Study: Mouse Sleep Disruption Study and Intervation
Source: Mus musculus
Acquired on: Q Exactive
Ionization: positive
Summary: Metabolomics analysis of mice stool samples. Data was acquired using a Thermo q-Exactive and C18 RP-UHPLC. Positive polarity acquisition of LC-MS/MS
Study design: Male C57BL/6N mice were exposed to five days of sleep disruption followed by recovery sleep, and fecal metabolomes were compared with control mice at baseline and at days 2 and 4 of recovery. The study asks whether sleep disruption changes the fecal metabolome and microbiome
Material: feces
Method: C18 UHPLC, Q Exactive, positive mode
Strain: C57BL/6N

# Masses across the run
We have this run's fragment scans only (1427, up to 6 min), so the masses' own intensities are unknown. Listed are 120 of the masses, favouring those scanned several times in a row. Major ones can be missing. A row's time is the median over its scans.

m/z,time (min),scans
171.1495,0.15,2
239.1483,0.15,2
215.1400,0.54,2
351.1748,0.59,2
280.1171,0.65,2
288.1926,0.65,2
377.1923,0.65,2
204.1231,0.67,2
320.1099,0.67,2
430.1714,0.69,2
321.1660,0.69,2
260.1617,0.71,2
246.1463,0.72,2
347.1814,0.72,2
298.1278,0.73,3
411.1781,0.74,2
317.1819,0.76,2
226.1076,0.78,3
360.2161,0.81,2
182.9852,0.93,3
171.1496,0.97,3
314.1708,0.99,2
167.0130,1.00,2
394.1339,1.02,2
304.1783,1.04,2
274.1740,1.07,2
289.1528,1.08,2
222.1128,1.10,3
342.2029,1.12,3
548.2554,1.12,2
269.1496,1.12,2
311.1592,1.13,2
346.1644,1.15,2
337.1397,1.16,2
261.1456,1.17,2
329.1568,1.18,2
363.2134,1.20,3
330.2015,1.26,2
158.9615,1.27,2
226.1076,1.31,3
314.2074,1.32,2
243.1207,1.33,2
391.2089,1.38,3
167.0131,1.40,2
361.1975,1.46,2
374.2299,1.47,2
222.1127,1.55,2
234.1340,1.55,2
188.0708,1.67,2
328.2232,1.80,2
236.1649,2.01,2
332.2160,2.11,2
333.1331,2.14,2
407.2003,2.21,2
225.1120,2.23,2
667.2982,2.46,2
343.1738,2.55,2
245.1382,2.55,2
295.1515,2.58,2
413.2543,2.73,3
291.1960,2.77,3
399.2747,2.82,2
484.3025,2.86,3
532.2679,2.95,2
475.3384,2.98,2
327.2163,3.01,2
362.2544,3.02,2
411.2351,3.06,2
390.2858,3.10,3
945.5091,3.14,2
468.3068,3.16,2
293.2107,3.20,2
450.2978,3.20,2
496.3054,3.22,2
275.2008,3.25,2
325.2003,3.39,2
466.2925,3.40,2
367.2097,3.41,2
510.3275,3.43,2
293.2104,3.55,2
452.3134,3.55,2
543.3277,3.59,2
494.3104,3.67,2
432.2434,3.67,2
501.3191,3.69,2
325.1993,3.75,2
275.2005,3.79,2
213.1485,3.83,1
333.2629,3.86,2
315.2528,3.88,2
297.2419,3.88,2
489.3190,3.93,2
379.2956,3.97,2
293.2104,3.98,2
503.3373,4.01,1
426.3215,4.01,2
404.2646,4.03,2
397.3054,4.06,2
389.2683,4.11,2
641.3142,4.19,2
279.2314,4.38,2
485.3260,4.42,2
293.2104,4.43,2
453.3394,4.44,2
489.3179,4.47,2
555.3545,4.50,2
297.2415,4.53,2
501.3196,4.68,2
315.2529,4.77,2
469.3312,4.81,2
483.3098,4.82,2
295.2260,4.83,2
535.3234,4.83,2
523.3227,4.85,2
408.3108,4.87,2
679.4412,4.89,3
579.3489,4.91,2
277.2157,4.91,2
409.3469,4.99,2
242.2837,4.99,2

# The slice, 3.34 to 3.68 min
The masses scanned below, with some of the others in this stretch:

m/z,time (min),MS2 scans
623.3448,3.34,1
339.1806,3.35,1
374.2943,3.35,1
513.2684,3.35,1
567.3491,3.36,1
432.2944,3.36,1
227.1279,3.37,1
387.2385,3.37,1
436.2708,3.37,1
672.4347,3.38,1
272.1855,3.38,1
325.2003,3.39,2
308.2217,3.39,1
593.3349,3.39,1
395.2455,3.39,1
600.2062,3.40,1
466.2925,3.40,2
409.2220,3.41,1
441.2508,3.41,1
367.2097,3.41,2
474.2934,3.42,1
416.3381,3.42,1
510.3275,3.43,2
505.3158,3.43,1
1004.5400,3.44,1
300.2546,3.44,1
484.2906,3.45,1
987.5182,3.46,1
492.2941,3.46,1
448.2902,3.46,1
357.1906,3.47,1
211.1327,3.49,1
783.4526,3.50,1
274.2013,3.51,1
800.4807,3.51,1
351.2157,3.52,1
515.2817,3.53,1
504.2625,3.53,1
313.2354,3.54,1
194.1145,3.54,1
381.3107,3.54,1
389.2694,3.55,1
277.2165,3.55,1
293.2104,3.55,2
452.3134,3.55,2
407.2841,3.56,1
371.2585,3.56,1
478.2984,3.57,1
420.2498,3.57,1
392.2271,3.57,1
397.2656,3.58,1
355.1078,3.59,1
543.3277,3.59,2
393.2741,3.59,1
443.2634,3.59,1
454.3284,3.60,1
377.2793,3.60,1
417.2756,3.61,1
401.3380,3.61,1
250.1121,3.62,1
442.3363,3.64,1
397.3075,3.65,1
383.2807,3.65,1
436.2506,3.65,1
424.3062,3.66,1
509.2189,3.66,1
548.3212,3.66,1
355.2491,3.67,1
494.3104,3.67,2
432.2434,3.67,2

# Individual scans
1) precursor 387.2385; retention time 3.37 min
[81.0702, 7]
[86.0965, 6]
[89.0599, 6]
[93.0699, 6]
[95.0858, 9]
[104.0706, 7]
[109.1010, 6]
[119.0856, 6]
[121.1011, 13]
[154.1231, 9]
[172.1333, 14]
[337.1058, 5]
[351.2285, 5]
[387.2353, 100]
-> Small ions: 154.1231 C9H16NO+, 119.0856 C9H11+, 109.1010 C8H13+, 104.0706 C4H10NO2+, 95.0858 C7H11+, 93.0699 C7H9+, 89.0599 C4H9O2+, 86.0965 C5H12N+, 81.0702 C6H9+. Commonly read as 89.0599 (polyethylene glycol unit), 86.0965 (leucine or isoleucine immonium), though other structures fit.

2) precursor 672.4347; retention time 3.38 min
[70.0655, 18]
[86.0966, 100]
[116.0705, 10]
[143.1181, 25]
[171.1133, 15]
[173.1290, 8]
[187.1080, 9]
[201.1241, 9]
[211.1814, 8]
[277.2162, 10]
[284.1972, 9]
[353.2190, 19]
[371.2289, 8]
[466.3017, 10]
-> Small ions: 143.1181 C7H15N2O+, 116.0705 C5H10NO2+, 86.0966 C5H12N+, 70.0655 C4H8N+. Commonly read as 86.0966 (leucine or isoleucine immonium), 70.0655 (proline immonium), though other structures fit.

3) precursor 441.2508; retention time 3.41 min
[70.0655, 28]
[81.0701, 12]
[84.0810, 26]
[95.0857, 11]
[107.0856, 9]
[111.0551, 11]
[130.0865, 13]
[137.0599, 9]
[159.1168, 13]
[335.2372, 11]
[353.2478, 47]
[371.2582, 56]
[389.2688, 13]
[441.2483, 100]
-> Small ions: 159.1168 C12H15+, 130.0865 C6H12NO2+, 111.0551 C5H7N2O+, 107.0856 C8H11+, 95.0857 C7H11+, 84.0810 C5H10N+, 81.0701 C6H9+, 70.0655 C4H8N+. Commonly read as 84.0810 (lysine or pipecolate immonium), 70.0655 (proline immonium), though other structures fit. Tentative formulas, best first: C24H33N4O4+ 0.16.

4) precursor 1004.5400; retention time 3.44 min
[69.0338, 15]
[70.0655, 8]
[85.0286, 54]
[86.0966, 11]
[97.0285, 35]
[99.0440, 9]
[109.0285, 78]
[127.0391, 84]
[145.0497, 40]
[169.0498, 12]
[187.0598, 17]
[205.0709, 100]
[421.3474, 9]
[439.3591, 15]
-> Ion C49H82NO20+, likely [M+NH4]+ of C49H78O20; structure open. Estimated probability 0.99.
Annotated peaks: 69.0338 C4H5O+; 85.0286 C4H5O2+; 97.0285 C5H5O2+; 99.0440 C5H7O2+; 109.0285 C6H5O2+; 127.0391 C6H7O3+; 145.0497 C6H9O4+; 169.0498 C8H9O4+; 187.0598 C8H11O5+; 205.0709 C8H13O6+; 421.3474 C30H45O+; 439.3591 C30H47O2+

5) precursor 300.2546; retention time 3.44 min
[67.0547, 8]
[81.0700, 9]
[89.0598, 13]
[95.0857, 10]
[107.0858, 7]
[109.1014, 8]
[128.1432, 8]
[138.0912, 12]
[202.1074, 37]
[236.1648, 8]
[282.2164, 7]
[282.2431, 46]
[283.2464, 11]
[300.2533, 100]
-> Tentative composition C17H34NO3+. A better scan would help confirm this. Estimated probability 0.69.
Annotated peaks: 67.0547 C5H7+; 81.0700 C6H9+; 95.0857 C7H11+; 107.0858 C8H11+; 109.1014 C8H13+; 128.1432 C8H18N+; 138.0912 C8H12NO+; 282.2431 C17H32NO2+ (loss of H2O); 300.2533 C17H34NO3+ (precursor)

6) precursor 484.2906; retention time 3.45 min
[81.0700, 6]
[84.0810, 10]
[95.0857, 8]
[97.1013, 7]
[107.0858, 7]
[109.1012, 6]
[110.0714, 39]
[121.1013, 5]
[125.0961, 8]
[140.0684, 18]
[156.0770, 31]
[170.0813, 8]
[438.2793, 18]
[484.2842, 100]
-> Small ions: 110.0714 C5H8N3+, 109.1012 C8H13+, 107.0858 C8H11+, 97.1013 C7H13+, 95.0857 C7H11+, 84.0810 C5H10N+, 81.0700 C6H9+. Commonly read as 110.0714 (histidine immonium), 84.0810 (lysine or pipecolate immonium), though other structures fit.

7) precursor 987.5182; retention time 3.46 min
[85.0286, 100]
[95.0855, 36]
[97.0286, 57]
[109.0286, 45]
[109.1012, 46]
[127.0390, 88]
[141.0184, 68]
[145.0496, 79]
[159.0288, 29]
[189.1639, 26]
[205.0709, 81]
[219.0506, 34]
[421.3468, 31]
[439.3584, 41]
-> Small ions: 127.0390 C6H7O3+, 109.1012 C8H13+, 109.0286 C6H5O2+, 97.0286 C5H5O2+, 95.0855 C7H11+, 85.0286 C4H5O2+.

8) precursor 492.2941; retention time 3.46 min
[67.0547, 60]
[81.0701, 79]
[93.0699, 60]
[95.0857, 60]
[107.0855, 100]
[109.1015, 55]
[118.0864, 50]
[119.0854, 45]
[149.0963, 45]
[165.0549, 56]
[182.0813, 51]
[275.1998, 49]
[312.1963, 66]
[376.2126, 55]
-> Ion C27H42NO7+, likely [M+H]+ of C27H41NO7; structure open. Estimated probability 0.78.
Annotated peaks: 67.0547 C5H7+; 81.0701 C6H9+; 93.0699 C7H9+; 95.0857 C7H11+; 107.0855 C8H11+; 109.1015 C8H13+; 118.0864 C5H12NO2+; 119.0854 C9H11+; 149.0963 C10H13O+; 165.0549 C9H9O3+; 182.0813 C9H12NO3+; 275.1998 C18H27O2+; 312.1963 C20H26NO2+; 376.2126 C21H30NO5+

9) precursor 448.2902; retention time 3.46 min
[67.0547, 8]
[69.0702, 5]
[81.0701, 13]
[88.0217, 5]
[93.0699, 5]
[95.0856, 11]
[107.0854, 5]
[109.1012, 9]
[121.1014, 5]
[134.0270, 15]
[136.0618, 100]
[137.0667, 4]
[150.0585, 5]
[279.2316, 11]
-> Small ions: 136.0618 C5H6N5+, 109.1012 C8H13+, 95.0856 C7H11+, 81.0701 C6H9+, 67.0547 C5H7+. Commonly read as 136.0618 (protonated adenine), though other structures fit.

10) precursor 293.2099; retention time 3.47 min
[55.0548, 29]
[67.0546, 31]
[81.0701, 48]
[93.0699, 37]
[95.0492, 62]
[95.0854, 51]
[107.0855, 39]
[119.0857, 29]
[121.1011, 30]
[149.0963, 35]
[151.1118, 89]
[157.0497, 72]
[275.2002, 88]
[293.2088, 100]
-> Neutral losses: H2O to 275.2002. Small ions: 149.0963 C10H13O+, 119.0857 C9H11+, 107.0855 C8H11+, 95.0854 C7H11+, 95.0492 C6H7O+, 93.0699 C7H9+, 81.0701 C6H9+, 67.0546 C5H7+, 55.0548 C4H7+.

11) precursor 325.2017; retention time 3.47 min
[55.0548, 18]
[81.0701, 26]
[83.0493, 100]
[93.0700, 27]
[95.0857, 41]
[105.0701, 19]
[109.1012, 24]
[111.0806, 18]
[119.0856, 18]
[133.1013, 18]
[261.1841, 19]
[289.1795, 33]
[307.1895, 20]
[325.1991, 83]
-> Neutral losses: 2 H2O to 289.1795. Small ions: 119.0856 C9H11+, 111.0806 C7H11O+, 109.1012 C8H13+, 105.0701 C8H9+, 95.0857 C7H11+, 93.0700 C7H9+, 83.0493 C5H7O+, 81.0701 C6H9+, 55.0548 C4H7+.

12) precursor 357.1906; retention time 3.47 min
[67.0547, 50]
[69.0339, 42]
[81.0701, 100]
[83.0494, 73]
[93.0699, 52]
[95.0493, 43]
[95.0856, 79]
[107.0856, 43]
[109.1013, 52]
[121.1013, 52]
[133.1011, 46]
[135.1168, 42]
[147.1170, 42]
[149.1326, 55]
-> The ion is C18H29O7+. Estimated probability 0.94.
Annotated peaks: 67.0547 C5H7+; 69.0339 C4H5O+; 81.0701 C6H9+; 83.0494 C5H7O+; 93.0699 C7H9+; 95.0493 C6H7O+; 95.0856 C7H11+; 107.0856 C8H11+; 109.1013 C8H13+; 135.1168 C10H15+; 147.1170 C11H15+; 149.1326 C11H17+

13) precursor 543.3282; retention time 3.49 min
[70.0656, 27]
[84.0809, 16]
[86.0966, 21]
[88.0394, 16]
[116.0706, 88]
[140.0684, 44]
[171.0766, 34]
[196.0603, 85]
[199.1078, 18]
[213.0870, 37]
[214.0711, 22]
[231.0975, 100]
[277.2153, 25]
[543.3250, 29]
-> Small ions: 171.0766 C7H11N2O3+, 116.0706 C5H10NO2+, 88.0394 C3H6NO2+, 86.0966 C5H12N+, 84.0809 C5H10N+, 70.0656 C4H8N+. Commonly read as 86.0966 (leucine or isoleucine immonium), 84.0809 (lysine or pipecolate immonium), 70.0656 (proline immonium), though other structures fit.

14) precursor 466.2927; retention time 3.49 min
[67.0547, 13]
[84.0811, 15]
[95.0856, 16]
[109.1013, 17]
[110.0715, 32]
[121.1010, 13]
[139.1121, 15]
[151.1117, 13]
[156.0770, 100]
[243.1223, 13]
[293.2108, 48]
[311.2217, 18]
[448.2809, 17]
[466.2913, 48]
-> Tentative composition C24H40N3O6+. Estimated probability 0.53.
Annotated peaks: 67.0547 C5H7+; 84.0811 C5H10N+; 95.0856 C7H11+; 109.1013 C8H13+; 110.0715 C5H8N3+; 139.1121 C9H15O+; 151.1117 C10H15O+; 156.0770 C6H10N3O2+; 243.1223 C12H19O5+; 293.2108 C18H29O3+; 311.2217 C18H31O4+; 448.2809 C24H38N3O5+ (loss of H2O); 466.2913 C24H40N3O6+ (precursor)

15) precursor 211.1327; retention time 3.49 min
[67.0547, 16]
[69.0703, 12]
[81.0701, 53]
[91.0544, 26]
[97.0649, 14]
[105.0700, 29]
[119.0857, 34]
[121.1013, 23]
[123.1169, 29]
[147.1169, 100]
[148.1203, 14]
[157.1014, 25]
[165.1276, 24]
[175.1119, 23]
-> A weak lead: FA 12:2;O2, C12H20O4, [M+H-H2O]+. Estimated probability 0.51.
Annotated peaks: 67.0547 C5H7+; 69.0703 C5H9+; 81.0701 C6H9+; 91.0544 C7H7+; 97.0649 C6H9O+; 105.0700 C8H9+; 119.0857 C9H11+ (loss of C3H8O3); 123.1169 C9H15+ (loss of C3H4O3); 147.1169 C11H15+ (loss of CH2O2 + H2O); 157.1014 C12H13+ (loss of 3 H2O); 165.1276 C11H17O+ (loss of CH2O2); 175.1119 C12H15O+ (loss of 2 H2O)

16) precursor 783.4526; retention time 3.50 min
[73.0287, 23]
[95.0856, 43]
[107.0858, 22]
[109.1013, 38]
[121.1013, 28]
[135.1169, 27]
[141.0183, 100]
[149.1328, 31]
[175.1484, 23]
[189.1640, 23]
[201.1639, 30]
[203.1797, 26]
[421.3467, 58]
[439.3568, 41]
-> Ion C41H67O14+, likely [M+H]+ of C41H66O14; structure open. Estimated probability 0.99. Class: Prenol lipids.
Annotated peaks: 73.0287 C3H5O2+; 95.0856 C7H11+; 107.0858 C8H11+; 109.1013 C8H13+; 135.1169 C10H15+; 141.0183 C6H5O4+; 149.1328 C11H17+; 175.1484 C13H19+; 189.1640 C14H21+; 201.1639 C15H21+; 203.1797 C15H23+; 421.3467 C30H45O+; 439.3568 C30H47O2+

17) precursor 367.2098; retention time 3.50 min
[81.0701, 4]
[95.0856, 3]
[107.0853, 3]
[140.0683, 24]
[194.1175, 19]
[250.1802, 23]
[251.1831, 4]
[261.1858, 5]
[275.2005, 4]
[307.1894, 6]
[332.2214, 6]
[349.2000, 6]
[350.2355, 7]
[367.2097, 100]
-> Neutral losses: H2O to 349.2000, C2H4O2 to 307.1894. Small ions: 107.0853 C8H11+, 95.0856 C7H11+, 81.0701 C6H9+.

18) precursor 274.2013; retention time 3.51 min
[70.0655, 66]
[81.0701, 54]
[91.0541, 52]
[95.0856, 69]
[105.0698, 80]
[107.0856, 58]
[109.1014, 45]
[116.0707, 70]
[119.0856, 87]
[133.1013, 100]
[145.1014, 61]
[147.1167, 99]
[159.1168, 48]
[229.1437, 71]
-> Ion C14H28NO4+, likely [M+H]+ of C14H27NO4; structure open. Estimated probability 0.71.
Annotated peaks: 70.0655 C4H8N+; 81.0701 C6H9+; 91.0541 C7H7+; 95.0856 C7H11+; 105.0698 C8H9+; 107.0856 C8H11+; 109.1014 C8H13+; 116.0707 C5H10NO2+; 119.0856 C9H11+; 145.1014 C11H13+; 147.1167 C11H15+; 159.1168 C12H15+; 229.1437 C12H21O4+ (loss of C2H7N)

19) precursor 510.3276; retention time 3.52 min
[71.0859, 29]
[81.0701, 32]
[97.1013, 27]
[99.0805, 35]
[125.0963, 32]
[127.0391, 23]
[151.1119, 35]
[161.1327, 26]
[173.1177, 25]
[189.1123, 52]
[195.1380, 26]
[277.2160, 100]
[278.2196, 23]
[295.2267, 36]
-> Ion C24H48NO10+, likely [M+NH4]+ of C24H44O10; structure open. Estimated probability 0.89.
Annotated peaks: 71.0859 C5H11+; 81.0701 C6H9+; 97.1013 C7H13+; 99.0805 C6H11O+; 125.0963 C8H13O+; 127.0391 C6H7O3+; 151.1119 C10H15O+; 161.1327 C12H17+; 173.1177 C9H17O3+; 189.1123 C9H17O4+; 195.1380 C12H19O2+; 277.2160 C18H29O2+

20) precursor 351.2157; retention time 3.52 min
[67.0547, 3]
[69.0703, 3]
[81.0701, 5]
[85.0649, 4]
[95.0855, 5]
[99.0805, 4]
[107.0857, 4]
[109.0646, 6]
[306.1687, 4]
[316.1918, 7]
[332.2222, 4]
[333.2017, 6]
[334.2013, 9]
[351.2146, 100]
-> Small ions: 107.0857 C8H11+, 99.0805 C6H11O+, 95.0855 C7H11+, 85.0649 C5H9O+, 81.0701 C6H9+, 69.0703 C5H9+, 67.0547 C5H7+.

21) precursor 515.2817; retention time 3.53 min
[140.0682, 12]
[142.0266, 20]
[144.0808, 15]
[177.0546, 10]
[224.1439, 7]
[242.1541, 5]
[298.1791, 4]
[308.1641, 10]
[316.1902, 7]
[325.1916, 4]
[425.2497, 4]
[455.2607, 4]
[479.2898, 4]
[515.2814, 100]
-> Neutral losses: C2H4O2 to 455.2607. Small ions: 144.0808 C10H10N+.

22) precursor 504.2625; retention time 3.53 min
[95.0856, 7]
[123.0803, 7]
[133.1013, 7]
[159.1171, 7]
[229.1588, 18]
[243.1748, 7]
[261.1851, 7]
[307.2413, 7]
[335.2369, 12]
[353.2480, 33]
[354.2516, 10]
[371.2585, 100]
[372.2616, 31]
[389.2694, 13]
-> The ion is C24H42NO8S+.

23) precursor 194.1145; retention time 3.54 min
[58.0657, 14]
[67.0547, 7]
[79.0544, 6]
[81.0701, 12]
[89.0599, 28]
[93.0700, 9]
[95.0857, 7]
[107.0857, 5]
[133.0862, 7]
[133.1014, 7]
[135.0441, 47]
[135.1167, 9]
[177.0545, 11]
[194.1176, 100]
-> Small ions: 95.0857 C7H11+, 89.0599 C4H9O2+, 81.0701 C6H9+, 67.0547 C5H7+, 58.0657 C3H8N+. Commonly read as 89.0599 (polyethylene glycol unit), though other structures fit.

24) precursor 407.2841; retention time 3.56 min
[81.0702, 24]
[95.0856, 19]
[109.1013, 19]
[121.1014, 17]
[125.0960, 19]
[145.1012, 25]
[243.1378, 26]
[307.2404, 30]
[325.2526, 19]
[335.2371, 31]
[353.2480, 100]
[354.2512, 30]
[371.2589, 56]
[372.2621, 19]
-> Small ions: 145.1012 C11H13+, 109.1013 C8H13+, 95.0856 C7H11+, 81.0702 C6H9+.

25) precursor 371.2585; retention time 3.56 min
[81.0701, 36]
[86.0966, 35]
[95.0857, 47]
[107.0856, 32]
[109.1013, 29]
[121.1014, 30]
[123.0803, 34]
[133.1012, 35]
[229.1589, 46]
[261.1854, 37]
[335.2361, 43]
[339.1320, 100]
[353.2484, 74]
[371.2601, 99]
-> Neutral losses: H2O to 353.2484. Small ions: 109.1013 C8H13+, 107.0856 C8H11+, 95.0857 C7H11+, 86.0966 C5H12N+, 81.0701 C6H9+. Commonly read as 86.0966 (leucine or isoleucine immonium), though other structures fit.

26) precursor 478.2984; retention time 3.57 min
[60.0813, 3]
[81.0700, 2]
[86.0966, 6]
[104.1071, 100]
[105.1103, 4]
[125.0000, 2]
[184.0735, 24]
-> Tentative composition C27H44NO4S+. This ion alone may not settle the call. Estimated probability 0.72.
Annotated peaks: 86.0966 C5H12N+; 104.1071 C5H14NO+

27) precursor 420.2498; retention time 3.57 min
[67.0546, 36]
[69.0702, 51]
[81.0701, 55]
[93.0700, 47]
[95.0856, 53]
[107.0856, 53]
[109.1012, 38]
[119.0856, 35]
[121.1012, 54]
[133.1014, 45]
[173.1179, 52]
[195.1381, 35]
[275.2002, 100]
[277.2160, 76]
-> Small ions: 173.1179 C9H17O3+, 119.0856 C9H11+, 109.1012 C8H13+, 107.0856 C8H11+, 95.0856 C7H11+, 93.0700 C7H9+, 81.0701 C6H9+, 69.0702 C5H9+, 67.0546 C5H7+. Tentative formulas, best first: C22H34N3O5+ 0.43; C20H39NO6P+ 0.09.

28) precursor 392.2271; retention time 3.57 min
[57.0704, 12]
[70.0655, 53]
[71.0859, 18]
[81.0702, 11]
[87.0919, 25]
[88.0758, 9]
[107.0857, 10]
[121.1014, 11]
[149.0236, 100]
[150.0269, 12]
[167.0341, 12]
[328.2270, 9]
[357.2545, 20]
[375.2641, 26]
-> Small ions: 107.0857 C8H11+, 88.0758 C4H10NO+, 87.0919 C4H11N2+, 81.0702 C6H9+, 71.0859 C5H11+, 70.0655 C4H8N+, 57.0704 C4H9+. Commonly read as 70.0655 (proline immonium), though other structures fit.

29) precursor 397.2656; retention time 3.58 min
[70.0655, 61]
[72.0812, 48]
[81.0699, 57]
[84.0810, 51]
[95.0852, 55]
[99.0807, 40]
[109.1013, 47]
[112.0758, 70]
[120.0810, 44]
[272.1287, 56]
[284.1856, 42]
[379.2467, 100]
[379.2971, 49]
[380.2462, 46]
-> Small ions: 120.0810 C8H10N+, 112.0758 C6H10NO+, 109.1013 C8H13+, 99.0807 C6H11O+, 95.0852 C7H11+, 84.0810 C5H10N+, 81.0699 C6H9+, 72.0812 C4H10N+, 70.0655 C4H8N+. Commonly read as 120.0810 (phenylalanine immonium), 84.0810 (lysine or pipecolate immonium), 70.0655 (proline immonium), though other structures fit.

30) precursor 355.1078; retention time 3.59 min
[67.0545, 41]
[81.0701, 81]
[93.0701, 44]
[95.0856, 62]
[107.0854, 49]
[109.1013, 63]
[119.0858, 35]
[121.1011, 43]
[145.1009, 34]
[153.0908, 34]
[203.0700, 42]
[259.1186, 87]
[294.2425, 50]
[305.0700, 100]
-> Ion C14H19N4O5S+, likely [M+H]+ of C14H18N4O5S; structure open. A better scan would help confirm this. Estimated probability 0.88.
Annotated peaks: 67.0545 C5H7+; 81.0701 C6H9+; 93.0701 C7H9+; 95.0856 C7H11+; 107.0854 C8H11+; 109.1013 C8H13+; 119.0858 C9H11+; 145.1009 C11H13+; 153.0908 C9H13O2+; 203.0700 C12H11O3+; 259.1186 C13H15N4O2+ (loss of CH4O3S); 305.0700 C13H13N4O3S+

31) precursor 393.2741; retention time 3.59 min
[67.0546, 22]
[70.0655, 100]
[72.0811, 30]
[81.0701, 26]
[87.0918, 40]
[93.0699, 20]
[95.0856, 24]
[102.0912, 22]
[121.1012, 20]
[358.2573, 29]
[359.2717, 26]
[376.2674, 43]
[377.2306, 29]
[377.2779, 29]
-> Tentative composition C22H37N2O4+. A better scan would help confirm this. Estimated probability 0.72.
Annotated peaks: 67.0546 C5H7+; 70.0655 C4H8N+; 72.0811 C4H10N+; 81.0701 C6H9+; 87.0918 C4H11N2+; 93.0699 C7H9+; 95.0856 C7H11+; 102.0912 C5H12NO+

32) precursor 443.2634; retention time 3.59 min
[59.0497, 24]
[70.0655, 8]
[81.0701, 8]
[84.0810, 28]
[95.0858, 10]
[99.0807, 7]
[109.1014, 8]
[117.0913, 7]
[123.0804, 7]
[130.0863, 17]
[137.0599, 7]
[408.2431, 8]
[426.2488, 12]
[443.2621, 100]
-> Small ions: 117.0913 C6H13O2+, 109.1014 C8H13+, 99.0807 C6H11O+, 95.0858 C7H11+, 84.0810 C5H10N+, 81.0701 C6H9+, 70.0655 C4H8N+, 59.0497 C3H7O+. Commonly read as 84.0810 (lysine or pipecolate immonium), 70.0655 (proline immonium), though other structures fit.

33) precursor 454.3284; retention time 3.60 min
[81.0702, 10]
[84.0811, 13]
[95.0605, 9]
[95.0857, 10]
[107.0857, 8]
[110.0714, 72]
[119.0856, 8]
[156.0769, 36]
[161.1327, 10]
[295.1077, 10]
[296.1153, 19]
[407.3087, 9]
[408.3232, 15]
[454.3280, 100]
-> Best formula C24H43N3O5 as [M+H]+; not identified further.
Annotated peaks: 81.0702 C6H9+; 84.0811 C5H10N+; 95.0605 C5H7N2+; 95.0857 C7H11+; 107.0857 C8H11+; 110.0714 C5H8N3+; 119.0856 C9H11+; 156.0769 C6H10N3O2+; 161.1327 C12H17+; 408.3232 C23H42N3O3+ (loss of CH2O2); 454.3280 C24H44N3O5+ (precursor)

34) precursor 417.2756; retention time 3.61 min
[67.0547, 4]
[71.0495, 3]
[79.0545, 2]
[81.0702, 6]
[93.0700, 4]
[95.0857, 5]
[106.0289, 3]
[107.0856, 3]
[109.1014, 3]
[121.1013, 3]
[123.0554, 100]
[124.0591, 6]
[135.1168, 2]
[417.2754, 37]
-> Small ions: 123.0554 C6H7N2O+, 81.0702 C6H9+. Tentative formulas, best first: C24H37N2O4+ 0.49.

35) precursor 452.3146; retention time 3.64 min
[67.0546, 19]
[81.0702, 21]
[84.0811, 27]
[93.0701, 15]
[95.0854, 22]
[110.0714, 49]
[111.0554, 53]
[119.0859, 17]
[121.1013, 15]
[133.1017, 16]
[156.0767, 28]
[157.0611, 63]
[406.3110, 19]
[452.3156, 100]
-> Neutral losses: CH2O2 to 406.3110. Small ions: 157.0611 C6H9N2O3+, 156.0767 C6H10N3O2+, 119.0859 C9H11+, 111.0554 C5H7N2O+, 95.0854 C7H11+, 93.0701 C7H9+, 84.0811 C5H10N+, 81.0702 C6H9+, 67.0546 C5H7+. Commonly read as 84.0811 (lysine or pipecolate immonium), though other structures fit.

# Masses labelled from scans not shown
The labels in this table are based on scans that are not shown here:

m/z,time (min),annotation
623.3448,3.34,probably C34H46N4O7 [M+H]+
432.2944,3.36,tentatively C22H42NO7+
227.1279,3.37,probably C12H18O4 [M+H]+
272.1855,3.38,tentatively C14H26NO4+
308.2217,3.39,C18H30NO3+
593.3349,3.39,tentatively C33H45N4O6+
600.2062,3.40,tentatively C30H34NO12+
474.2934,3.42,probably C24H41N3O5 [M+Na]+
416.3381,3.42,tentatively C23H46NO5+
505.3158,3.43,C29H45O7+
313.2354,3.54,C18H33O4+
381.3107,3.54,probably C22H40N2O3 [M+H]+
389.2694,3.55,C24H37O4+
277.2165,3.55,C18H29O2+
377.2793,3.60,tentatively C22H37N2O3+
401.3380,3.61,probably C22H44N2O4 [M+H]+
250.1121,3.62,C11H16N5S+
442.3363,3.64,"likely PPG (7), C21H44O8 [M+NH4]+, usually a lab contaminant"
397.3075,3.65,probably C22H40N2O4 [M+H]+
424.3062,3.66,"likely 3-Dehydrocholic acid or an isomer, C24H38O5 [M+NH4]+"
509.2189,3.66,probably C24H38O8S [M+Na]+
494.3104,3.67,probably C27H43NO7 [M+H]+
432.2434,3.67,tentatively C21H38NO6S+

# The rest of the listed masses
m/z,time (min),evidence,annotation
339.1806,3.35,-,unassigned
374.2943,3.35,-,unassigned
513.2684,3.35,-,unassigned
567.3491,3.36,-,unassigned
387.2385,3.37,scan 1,unassigned
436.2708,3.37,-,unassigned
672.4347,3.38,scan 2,unassigned
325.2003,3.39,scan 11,unassigned
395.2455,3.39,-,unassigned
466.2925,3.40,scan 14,tentatively C24H40N3O6+
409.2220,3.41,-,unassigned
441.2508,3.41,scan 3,unassigned
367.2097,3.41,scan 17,unassigned
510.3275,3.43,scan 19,probably C24H44O10 [M+NH4]+
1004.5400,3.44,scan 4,probably C49H78O20 [M+NH4]+
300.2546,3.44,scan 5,tentatively C17H34NO3+
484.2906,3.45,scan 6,unassigned
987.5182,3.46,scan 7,unassigned
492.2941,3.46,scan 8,probably C27H41NO7 [M+H]+
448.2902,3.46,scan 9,unassigned
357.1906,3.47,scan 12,C18H29O7+
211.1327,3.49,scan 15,"tentatively FA 12:2;O2, C12H20O4 [M+H-H2O]+"
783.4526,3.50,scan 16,probably C41H66O14 [M+H]+
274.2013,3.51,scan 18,probably C14H27NO4 [M+H]+
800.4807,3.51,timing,probably [M+NH4]+ of the molecule that gives 783.4526 (C41H66O14)
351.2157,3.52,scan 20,unassigned
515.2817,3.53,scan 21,unassigned
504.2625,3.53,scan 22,probably C24H42NO8S+
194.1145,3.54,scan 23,unassigned
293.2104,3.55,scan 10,unassigned
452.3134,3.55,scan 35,unassigned
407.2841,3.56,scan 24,unassigned
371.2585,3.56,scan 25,unassigned
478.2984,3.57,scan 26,tentatively C27H44NO4S+
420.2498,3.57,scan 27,unassigned
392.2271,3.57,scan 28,unassigned
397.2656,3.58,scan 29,unassigned
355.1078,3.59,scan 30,probably C14H18N4O5S [M+H]+
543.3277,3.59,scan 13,unassigned
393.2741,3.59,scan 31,tentatively C22H37N2O4+
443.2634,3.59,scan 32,unassigned
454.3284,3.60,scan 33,probably C24H43N3O5 [M+H]+
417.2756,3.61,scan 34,unassigned
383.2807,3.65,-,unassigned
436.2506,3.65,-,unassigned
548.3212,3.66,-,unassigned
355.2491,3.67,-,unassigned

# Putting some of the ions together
- At 3.50 min, 2 masses probably come from one molecule, C41H66O14: 783.4526 [M+H]+ and 800.4807 [M+NH4]+.